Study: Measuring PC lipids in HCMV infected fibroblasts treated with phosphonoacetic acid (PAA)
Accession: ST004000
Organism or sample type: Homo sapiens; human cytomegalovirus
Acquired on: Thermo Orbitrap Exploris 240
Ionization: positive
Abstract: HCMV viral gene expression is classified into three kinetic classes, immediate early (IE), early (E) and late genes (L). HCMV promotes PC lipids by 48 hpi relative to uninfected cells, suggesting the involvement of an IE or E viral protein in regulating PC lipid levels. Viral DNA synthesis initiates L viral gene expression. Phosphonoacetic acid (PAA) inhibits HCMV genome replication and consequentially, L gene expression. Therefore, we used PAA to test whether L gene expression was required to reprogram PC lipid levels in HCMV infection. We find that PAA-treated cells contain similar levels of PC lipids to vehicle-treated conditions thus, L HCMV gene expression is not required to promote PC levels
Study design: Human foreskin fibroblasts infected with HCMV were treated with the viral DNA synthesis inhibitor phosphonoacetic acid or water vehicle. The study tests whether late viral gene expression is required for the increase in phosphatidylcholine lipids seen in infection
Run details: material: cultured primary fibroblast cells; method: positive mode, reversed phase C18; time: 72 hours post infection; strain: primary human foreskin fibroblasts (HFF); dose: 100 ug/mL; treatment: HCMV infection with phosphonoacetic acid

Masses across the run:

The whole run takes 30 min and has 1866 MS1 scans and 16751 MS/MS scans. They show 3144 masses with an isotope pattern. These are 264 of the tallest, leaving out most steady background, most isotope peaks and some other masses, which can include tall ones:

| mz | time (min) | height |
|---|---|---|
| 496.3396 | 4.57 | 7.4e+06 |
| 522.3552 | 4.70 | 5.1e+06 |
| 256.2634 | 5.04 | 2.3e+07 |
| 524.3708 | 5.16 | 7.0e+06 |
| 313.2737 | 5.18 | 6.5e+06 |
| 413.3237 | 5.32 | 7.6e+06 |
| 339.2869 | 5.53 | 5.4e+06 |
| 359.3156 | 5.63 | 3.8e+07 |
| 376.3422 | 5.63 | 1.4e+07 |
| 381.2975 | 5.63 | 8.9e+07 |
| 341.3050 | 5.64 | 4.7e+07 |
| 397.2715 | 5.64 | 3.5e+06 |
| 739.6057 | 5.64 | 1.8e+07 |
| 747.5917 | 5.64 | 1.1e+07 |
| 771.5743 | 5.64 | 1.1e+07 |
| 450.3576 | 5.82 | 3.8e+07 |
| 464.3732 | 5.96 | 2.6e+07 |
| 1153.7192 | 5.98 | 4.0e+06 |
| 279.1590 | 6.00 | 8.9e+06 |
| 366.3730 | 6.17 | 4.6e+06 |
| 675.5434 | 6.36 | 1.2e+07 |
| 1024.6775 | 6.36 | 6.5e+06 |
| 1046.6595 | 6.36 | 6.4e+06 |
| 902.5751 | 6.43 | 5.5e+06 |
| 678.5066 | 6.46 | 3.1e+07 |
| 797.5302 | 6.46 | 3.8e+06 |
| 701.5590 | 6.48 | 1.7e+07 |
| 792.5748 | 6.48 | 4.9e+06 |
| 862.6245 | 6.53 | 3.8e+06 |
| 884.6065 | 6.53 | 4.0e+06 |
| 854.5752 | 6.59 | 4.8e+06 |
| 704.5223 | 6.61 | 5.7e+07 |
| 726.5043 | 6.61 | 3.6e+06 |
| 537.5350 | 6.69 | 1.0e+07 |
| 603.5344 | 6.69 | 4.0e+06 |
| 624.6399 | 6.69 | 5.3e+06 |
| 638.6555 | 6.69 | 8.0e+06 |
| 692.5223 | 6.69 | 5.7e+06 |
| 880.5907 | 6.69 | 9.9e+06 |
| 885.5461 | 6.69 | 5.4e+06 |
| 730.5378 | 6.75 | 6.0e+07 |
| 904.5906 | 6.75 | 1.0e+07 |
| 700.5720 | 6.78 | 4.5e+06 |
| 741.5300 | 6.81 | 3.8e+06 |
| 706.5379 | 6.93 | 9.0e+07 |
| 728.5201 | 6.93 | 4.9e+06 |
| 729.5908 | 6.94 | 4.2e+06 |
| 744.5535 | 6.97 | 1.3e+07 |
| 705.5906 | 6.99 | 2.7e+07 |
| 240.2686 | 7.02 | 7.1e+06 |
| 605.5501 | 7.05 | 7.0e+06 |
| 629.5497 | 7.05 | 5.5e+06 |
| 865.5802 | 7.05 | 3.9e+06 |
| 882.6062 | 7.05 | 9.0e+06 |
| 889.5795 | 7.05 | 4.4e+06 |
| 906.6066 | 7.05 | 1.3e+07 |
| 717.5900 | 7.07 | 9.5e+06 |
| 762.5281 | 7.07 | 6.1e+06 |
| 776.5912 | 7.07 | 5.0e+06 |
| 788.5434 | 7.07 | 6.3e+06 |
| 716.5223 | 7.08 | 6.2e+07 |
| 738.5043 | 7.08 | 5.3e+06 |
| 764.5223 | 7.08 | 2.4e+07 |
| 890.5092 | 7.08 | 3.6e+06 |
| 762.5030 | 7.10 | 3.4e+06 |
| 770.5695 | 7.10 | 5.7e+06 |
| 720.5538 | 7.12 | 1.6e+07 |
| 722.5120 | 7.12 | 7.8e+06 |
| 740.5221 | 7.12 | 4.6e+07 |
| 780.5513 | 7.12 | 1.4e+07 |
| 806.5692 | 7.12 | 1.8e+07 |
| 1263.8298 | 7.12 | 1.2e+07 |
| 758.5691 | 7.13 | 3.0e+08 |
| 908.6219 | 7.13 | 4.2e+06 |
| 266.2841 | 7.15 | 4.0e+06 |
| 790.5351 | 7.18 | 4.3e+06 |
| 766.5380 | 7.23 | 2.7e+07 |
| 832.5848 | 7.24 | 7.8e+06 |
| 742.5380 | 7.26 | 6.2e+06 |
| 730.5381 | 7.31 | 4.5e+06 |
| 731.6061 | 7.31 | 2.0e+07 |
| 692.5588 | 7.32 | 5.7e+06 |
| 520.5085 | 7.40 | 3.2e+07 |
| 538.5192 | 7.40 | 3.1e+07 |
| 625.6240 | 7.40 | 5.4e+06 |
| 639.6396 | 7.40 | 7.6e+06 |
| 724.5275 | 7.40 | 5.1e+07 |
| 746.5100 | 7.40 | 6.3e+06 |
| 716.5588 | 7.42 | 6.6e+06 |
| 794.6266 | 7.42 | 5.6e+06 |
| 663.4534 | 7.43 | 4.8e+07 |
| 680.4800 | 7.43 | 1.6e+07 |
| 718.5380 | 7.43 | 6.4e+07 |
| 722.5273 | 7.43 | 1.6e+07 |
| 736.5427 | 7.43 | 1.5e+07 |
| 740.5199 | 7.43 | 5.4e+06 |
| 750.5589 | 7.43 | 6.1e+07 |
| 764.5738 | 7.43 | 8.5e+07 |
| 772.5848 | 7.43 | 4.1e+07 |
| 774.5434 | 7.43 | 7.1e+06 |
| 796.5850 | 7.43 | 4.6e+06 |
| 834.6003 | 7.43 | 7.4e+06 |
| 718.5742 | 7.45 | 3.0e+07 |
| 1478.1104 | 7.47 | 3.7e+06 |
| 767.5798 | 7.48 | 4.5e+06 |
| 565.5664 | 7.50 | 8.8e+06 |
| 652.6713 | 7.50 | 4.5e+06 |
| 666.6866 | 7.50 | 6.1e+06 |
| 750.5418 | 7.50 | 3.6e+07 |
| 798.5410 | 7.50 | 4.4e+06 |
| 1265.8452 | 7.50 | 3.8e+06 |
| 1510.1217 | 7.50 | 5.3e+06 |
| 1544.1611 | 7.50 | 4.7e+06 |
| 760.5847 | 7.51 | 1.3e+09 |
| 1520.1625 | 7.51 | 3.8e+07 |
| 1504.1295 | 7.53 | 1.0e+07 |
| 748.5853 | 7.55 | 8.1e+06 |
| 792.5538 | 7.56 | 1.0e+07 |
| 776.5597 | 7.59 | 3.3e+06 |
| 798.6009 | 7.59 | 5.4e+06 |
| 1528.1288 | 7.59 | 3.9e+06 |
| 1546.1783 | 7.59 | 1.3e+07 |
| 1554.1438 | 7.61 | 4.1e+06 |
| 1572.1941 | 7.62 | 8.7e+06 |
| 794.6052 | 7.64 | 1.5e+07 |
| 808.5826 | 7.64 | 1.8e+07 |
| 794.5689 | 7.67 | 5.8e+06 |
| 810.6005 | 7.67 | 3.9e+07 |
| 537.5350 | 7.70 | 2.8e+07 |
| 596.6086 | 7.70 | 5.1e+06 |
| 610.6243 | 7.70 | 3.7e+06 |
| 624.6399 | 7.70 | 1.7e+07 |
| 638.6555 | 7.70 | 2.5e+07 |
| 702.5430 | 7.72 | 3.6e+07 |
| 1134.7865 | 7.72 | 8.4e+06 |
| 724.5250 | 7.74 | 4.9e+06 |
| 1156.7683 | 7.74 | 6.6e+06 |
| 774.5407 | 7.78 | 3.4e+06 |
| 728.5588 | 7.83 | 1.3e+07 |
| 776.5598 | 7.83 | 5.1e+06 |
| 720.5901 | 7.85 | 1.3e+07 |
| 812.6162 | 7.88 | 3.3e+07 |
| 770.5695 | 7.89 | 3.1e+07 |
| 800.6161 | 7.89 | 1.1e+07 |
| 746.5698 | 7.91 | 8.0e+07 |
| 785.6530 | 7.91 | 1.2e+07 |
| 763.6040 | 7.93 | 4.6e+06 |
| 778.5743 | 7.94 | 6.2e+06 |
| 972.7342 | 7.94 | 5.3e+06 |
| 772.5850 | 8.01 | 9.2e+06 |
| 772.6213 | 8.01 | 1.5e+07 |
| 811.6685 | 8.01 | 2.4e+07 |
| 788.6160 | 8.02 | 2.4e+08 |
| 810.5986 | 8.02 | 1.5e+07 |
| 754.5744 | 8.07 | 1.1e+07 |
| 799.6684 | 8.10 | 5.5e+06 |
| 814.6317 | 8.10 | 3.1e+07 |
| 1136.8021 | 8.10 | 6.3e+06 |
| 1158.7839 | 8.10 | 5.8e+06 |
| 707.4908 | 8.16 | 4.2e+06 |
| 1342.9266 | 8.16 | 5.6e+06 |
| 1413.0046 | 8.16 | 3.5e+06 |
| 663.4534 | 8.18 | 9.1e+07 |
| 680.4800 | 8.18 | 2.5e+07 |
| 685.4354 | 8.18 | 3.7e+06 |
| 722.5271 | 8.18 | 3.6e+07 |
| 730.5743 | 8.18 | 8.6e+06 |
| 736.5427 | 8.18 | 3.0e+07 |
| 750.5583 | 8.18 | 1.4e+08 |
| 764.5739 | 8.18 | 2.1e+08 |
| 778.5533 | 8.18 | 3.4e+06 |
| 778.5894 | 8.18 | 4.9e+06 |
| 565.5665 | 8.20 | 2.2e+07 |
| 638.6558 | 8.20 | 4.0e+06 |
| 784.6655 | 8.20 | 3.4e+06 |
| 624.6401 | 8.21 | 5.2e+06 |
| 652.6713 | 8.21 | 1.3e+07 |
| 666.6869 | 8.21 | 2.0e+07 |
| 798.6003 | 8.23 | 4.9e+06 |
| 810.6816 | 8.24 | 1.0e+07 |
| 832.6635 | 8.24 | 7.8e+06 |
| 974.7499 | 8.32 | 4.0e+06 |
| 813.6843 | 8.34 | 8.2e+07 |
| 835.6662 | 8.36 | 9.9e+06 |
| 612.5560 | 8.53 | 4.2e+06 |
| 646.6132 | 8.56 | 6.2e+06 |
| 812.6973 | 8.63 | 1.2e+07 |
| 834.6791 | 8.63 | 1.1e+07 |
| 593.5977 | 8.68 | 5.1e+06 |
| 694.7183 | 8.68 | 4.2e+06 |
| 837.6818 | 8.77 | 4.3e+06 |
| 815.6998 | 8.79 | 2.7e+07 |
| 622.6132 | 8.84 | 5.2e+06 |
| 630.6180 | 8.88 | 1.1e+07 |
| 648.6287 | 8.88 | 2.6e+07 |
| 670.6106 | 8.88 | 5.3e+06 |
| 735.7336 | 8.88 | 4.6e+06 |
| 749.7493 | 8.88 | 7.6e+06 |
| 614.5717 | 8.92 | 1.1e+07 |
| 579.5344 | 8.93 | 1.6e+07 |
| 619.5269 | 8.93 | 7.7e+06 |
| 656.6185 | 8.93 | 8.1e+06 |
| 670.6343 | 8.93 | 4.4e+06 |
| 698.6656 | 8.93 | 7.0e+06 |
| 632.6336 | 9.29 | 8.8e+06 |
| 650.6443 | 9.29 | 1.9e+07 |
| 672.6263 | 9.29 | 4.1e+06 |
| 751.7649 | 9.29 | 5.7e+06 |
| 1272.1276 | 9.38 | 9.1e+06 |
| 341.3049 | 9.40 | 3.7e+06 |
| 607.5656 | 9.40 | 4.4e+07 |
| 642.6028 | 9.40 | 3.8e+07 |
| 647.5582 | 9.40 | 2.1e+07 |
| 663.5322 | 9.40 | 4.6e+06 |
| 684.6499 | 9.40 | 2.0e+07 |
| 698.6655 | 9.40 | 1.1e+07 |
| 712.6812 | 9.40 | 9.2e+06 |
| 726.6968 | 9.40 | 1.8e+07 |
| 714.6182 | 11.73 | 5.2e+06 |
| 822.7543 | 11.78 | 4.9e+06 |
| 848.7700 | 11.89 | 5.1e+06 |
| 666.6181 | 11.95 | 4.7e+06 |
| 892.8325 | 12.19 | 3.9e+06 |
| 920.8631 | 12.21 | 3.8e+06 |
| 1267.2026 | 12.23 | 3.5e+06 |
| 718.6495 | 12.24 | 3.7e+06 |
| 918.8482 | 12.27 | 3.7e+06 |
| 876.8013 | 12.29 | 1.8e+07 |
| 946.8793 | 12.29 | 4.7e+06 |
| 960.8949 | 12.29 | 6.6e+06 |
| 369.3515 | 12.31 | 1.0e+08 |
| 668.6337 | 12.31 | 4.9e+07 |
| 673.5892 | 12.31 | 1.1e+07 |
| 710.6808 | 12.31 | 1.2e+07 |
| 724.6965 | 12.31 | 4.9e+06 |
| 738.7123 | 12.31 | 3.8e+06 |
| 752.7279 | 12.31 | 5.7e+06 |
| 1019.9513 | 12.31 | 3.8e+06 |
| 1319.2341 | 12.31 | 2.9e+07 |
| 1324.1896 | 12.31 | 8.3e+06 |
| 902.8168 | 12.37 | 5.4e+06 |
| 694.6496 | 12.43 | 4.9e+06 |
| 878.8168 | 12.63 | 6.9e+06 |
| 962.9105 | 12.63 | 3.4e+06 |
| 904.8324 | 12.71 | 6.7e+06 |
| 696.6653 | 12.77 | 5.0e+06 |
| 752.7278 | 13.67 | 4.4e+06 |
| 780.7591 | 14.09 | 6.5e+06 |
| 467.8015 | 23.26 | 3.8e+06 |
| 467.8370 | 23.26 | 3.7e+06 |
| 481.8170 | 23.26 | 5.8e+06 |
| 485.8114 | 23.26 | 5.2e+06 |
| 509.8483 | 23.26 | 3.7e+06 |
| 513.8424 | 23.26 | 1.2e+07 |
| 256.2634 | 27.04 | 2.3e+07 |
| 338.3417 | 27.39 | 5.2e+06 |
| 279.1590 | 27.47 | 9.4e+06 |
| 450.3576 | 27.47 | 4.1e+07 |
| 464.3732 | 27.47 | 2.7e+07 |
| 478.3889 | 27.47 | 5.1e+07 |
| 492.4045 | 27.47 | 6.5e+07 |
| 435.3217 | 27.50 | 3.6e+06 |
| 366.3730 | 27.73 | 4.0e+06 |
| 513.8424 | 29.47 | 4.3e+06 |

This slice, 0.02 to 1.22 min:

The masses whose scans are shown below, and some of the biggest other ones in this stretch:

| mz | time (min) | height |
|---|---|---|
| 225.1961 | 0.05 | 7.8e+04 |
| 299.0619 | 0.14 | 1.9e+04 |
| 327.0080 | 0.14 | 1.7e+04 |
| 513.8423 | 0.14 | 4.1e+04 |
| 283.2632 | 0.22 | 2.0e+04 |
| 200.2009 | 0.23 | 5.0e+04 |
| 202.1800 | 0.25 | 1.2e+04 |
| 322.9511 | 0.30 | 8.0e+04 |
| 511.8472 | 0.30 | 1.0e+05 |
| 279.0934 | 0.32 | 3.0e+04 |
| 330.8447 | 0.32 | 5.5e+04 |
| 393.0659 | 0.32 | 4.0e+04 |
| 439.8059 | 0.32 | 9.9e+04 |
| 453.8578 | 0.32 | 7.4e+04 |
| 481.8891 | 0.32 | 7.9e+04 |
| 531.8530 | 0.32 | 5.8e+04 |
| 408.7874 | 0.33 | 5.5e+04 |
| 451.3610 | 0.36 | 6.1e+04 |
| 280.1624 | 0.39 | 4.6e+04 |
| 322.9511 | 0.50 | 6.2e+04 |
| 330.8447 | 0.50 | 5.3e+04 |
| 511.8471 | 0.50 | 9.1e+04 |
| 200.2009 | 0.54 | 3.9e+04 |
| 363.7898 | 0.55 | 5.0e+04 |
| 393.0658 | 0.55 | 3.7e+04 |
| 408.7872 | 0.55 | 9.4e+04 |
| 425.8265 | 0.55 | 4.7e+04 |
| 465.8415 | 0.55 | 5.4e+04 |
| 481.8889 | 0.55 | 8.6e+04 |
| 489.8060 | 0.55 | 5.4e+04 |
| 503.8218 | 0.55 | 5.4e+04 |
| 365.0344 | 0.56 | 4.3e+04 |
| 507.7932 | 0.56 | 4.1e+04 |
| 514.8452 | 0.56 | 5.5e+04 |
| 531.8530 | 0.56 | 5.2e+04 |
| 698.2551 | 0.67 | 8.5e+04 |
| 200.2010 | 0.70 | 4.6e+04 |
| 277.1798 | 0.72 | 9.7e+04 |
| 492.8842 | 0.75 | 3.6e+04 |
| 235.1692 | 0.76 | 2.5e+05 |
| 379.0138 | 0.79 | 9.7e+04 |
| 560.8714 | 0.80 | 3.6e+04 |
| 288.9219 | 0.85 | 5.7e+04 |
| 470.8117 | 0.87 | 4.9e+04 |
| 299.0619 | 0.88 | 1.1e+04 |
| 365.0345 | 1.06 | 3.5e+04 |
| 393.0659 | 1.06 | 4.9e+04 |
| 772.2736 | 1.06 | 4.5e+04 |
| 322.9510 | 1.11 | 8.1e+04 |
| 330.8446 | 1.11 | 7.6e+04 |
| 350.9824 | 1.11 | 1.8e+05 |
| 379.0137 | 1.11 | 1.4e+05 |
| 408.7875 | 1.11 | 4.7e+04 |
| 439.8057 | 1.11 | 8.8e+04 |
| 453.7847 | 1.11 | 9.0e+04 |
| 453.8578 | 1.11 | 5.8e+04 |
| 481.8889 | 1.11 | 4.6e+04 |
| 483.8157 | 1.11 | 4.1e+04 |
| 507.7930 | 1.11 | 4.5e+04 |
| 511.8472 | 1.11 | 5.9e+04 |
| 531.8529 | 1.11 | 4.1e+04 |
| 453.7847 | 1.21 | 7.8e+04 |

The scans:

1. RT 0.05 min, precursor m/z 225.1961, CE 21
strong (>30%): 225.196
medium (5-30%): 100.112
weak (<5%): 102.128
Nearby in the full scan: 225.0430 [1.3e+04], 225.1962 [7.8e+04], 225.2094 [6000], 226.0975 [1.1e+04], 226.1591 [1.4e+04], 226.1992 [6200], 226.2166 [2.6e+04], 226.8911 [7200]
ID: Best structure, with high confidence: Dicyclohexylurea, O=C(NC1CCCCC1)NC1CCCCC1 (C13H24N2O, [M+H]+).
Fragment ions:
  m/z 225.196 C13H25N2O+ (precursor)
  m/z 102.128 C6H16N+
  m/z 100.112 C6H14N+ (piece *NC1CCCCC1)
Structure candidates for C13H24N2O [M+H]+, most likely first:
  Dicyclohexylurea, O=C(NC1CCCCC1)NC1CCCCC1: 0.92
  something else: 0.08

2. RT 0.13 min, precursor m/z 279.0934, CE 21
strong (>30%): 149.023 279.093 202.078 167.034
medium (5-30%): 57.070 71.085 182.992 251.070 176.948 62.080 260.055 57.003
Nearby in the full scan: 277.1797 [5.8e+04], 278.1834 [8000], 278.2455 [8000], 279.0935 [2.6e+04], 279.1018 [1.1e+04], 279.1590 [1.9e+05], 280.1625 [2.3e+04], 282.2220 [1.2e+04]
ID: Formula: undetermined. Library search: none. The spectrum may be mixed.

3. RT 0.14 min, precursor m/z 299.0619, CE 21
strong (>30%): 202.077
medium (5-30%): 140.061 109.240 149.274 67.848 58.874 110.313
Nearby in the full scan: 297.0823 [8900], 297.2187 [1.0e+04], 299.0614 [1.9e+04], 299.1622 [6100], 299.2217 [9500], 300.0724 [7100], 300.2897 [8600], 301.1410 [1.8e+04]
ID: Best ion formula, uncertain: C20H12OP+. Possibly formed in the source.

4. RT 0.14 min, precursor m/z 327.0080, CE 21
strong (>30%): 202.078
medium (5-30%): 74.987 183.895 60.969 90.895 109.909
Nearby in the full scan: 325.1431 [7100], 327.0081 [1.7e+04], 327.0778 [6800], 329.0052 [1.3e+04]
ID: Reads as inorganic or metal-containing ion.

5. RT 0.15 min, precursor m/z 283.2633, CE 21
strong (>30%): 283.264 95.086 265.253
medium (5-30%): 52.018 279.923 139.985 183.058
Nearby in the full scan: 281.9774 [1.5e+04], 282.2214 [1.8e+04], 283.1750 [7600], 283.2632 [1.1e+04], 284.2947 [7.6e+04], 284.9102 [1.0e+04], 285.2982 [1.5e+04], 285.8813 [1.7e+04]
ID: Best ion formula, uncertain: C18H35O2+.

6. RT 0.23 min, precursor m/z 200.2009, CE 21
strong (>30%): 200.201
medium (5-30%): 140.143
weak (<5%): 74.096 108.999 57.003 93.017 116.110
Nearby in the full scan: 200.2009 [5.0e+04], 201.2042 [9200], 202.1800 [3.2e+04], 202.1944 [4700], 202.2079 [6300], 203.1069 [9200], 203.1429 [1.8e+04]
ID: Likely formula C12H25NO ([M+H]+, ion C12H26NO+).
Fragment ions:
  m/z 200.201 C12H26NO+ (precursor)
  m/z 140.143 C9H18N+
  m/z 74.096 C4H12N+

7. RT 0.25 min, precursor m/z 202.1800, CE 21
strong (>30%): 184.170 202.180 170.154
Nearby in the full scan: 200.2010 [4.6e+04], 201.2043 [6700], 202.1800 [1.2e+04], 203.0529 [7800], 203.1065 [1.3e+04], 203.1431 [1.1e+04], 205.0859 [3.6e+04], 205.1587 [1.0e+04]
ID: Likely formula C11H23NO2 ([M+H]+, ion C11H24NO2+).
Fragment ions:
  m/z 202.180 C11H24NO2+ (precursor)
  m/z 184.170 C11H22NO+
  m/z 170.154 C10H20NO+

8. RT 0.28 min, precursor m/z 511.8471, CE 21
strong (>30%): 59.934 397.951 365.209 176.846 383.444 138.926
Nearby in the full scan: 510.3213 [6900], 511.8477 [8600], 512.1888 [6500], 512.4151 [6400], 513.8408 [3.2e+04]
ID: Reads as inorganic or metal-containing ion. The spectrum may be mixed.

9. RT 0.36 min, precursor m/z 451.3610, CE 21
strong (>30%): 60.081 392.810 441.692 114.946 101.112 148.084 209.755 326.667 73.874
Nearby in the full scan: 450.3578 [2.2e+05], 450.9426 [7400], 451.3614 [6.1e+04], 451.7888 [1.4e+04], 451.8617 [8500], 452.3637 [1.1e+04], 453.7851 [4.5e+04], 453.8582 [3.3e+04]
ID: Best ion formula, uncertain: C27H48NO4+. What was isolated is the M+1 isotope of that ion.

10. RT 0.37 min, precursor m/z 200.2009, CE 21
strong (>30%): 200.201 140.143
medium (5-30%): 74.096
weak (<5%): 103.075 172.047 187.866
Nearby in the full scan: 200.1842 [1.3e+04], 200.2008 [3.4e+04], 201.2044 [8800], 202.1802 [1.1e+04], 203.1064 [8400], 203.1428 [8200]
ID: The ion is C12H26NO+.
Fragment ions:
  m/z 200.201 C12H26NO+ (precursor)
  m/z 140.143 C9H18N+
  m/z 74.096 C4H12N+

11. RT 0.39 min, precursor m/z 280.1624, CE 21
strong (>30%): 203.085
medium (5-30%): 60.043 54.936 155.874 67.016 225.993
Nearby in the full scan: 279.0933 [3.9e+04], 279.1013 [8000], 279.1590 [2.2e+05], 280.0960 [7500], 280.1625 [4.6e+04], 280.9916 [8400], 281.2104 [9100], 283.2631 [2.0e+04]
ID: The ion is C16H23O4+. What was isolated is the M+1 isotope of that ion.

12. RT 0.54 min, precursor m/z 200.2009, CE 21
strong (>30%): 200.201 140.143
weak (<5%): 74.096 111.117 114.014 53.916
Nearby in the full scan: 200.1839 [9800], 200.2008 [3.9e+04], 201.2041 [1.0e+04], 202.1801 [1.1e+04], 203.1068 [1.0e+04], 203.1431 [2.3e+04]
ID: The ion is C12H26NO+.
Fragment ions:
  m/z 200.201 C12H26NO+ (precursor)
  m/z 140.143 C9H18N+
  m/z 111.117 C8H15+
  m/z 74.096 C4H12N+

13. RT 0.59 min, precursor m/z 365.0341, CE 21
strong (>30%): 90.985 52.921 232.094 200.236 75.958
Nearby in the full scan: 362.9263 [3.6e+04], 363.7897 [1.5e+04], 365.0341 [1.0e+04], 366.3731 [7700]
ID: Reads as inorganic or metal-containing ion.

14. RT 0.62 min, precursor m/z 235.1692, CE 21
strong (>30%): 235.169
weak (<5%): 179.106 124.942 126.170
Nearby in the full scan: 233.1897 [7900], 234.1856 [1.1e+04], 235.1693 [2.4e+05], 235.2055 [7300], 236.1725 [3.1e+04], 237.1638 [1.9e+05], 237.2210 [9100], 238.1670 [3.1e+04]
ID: The ion is C15H23O2+.
Fragment ions:
  m/z 235.169 C15H23O2+ (precursor)
  m/z 179.106 C11H15O2+

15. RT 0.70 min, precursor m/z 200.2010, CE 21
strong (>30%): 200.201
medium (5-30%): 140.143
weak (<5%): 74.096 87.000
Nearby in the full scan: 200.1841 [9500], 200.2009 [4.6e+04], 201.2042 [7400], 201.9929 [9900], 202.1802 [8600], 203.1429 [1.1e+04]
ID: The ion is C12H26NO+.
Fragment ions:
  m/z 200.201 C12H26NO+ (precursor)
  m/z 140.143 C9H18N+
  m/z 74.096 C4H12N+

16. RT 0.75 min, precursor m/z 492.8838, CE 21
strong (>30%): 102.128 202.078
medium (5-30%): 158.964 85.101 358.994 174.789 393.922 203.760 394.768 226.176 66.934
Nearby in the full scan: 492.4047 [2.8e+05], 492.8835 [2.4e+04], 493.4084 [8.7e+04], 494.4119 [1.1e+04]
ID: Formula: undetermined. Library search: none. The spectrum may be mixed.

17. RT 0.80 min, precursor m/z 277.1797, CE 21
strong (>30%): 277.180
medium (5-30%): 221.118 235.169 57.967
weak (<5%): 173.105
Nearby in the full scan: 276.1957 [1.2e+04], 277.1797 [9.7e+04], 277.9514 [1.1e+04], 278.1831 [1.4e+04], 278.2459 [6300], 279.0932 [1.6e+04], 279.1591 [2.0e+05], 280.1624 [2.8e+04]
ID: The ion is C17H25O3+.
Fragment ions:
  m/z 277.180 C17H25O3+ (precursor)
  m/z 235.169 C15H23O2+
  m/z 221.118 C13H17O3+

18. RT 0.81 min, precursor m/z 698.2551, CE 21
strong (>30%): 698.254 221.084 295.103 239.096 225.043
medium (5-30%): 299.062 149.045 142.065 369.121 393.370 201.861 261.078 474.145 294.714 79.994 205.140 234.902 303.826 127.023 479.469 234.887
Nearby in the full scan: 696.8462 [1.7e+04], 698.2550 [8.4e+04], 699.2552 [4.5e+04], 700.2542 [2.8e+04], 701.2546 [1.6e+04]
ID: Reads as siloxane background ion. This scan alone may not settle the call.

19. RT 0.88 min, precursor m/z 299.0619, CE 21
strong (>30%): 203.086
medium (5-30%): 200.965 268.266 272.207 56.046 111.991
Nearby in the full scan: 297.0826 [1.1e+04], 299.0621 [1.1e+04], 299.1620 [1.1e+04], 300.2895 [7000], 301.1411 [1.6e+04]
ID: Best ion formula, uncertain: C20H12OP+. Possibly formed in the source.

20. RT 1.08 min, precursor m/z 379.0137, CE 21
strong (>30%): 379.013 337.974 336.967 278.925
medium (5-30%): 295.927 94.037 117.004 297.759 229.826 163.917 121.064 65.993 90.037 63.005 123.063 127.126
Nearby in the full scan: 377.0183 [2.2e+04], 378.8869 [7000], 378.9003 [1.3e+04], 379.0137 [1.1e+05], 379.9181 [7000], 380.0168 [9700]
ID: Reads as inorganic or metal-containing ion. This scan alone may not settle the call.

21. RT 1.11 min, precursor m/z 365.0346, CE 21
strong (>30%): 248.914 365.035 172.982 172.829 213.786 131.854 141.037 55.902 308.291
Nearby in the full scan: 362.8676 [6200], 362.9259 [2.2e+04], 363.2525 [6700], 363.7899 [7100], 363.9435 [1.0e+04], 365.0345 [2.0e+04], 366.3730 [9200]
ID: Reads as inorganic or metal-containing ion.

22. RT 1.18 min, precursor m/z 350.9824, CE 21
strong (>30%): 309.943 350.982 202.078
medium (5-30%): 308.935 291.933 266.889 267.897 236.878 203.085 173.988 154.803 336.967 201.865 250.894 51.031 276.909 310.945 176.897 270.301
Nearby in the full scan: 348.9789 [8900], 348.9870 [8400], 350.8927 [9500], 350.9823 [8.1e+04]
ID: Reads as inorganic or metal-containing ion.

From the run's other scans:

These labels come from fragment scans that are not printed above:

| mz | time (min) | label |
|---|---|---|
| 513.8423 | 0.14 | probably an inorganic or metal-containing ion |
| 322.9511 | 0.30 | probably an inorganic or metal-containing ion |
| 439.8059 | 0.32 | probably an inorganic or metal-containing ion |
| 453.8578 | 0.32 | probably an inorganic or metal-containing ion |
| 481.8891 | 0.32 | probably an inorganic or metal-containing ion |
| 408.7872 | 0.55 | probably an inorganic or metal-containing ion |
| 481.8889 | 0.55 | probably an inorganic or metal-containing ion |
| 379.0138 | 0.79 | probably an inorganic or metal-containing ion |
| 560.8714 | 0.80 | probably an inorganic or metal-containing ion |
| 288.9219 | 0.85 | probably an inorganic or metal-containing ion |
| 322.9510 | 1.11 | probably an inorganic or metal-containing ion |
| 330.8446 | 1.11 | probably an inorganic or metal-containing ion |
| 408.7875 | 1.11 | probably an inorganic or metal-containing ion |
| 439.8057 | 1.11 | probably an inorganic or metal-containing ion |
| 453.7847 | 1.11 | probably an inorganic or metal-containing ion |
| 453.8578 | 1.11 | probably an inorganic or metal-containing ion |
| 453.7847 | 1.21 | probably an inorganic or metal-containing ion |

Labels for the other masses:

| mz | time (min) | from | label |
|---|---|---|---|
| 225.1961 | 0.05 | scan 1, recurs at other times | Dicyclohexylurea, C13H24N2O [M+H]+, usually a lab contaminant (perhaps background, or a peak's tail) |
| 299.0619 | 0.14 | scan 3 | tentatively C20H12OP+ |
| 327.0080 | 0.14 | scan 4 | probably an inorganic or metal-containing ion |
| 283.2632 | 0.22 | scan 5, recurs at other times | tentatively C18H35O2+ (perhaps background, or a peak's tail) |
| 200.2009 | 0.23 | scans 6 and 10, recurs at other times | probably C12H25NO [M+H]+ (perhaps background, or a peak's tail) |
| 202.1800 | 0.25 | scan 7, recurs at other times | probably C11H23NO2 [M+H]+ (perhaps background, or a peak's tail) |
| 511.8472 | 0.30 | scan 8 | probably an inorganic or metal-containing ion |
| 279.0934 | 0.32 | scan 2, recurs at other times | unlabelled (perhaps background, or a peak's tail) |
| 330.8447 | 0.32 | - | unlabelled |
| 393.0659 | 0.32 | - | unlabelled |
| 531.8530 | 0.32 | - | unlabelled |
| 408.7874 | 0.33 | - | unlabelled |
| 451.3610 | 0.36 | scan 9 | perhaps an isotope peak of C27H48NO4+ |
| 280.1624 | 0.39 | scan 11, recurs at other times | perhaps an isotope peak of C16H23O4+ (perhaps background, or a peak's tail) |
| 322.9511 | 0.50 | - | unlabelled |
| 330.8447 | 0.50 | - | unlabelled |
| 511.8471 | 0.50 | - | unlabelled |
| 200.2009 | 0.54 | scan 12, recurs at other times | C12H26NO+ (perhaps background, or a peak's tail) |
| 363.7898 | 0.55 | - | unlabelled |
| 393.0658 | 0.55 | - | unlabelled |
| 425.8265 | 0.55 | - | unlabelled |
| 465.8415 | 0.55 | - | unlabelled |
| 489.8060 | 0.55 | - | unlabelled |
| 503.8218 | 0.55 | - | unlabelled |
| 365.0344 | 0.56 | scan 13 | probably an inorganic or metal-containing ion |
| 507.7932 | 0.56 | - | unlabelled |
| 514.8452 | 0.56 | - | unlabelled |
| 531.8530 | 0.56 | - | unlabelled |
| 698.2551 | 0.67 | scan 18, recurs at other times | probably a siloxane background ion (perhaps background, or a peak's tail) |
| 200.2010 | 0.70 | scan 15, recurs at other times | C12H26NO+ (perhaps background, or a peak's tail) |
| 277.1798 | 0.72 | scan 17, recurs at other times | C17H25O3+ (perhaps background, or a peak's tail) |
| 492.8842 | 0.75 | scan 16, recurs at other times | unlabelled (perhaps background, or a peak's tail) |
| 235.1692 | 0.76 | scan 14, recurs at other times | C15H23O2+ (perhaps background, or a peak's tail) |
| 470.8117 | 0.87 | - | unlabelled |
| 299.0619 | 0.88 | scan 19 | tentatively C20H12OP+ |
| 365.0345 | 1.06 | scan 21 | probably an inorganic or metal-containing ion |
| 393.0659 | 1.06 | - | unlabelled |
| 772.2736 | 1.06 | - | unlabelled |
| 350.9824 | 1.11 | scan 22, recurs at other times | probably an inorganic or metal-containing ion (perhaps background, or a peak's tail) |
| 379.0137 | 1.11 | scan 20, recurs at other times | probably an inorganic or metal-containing ion (perhaps background, or a peak's tail) |
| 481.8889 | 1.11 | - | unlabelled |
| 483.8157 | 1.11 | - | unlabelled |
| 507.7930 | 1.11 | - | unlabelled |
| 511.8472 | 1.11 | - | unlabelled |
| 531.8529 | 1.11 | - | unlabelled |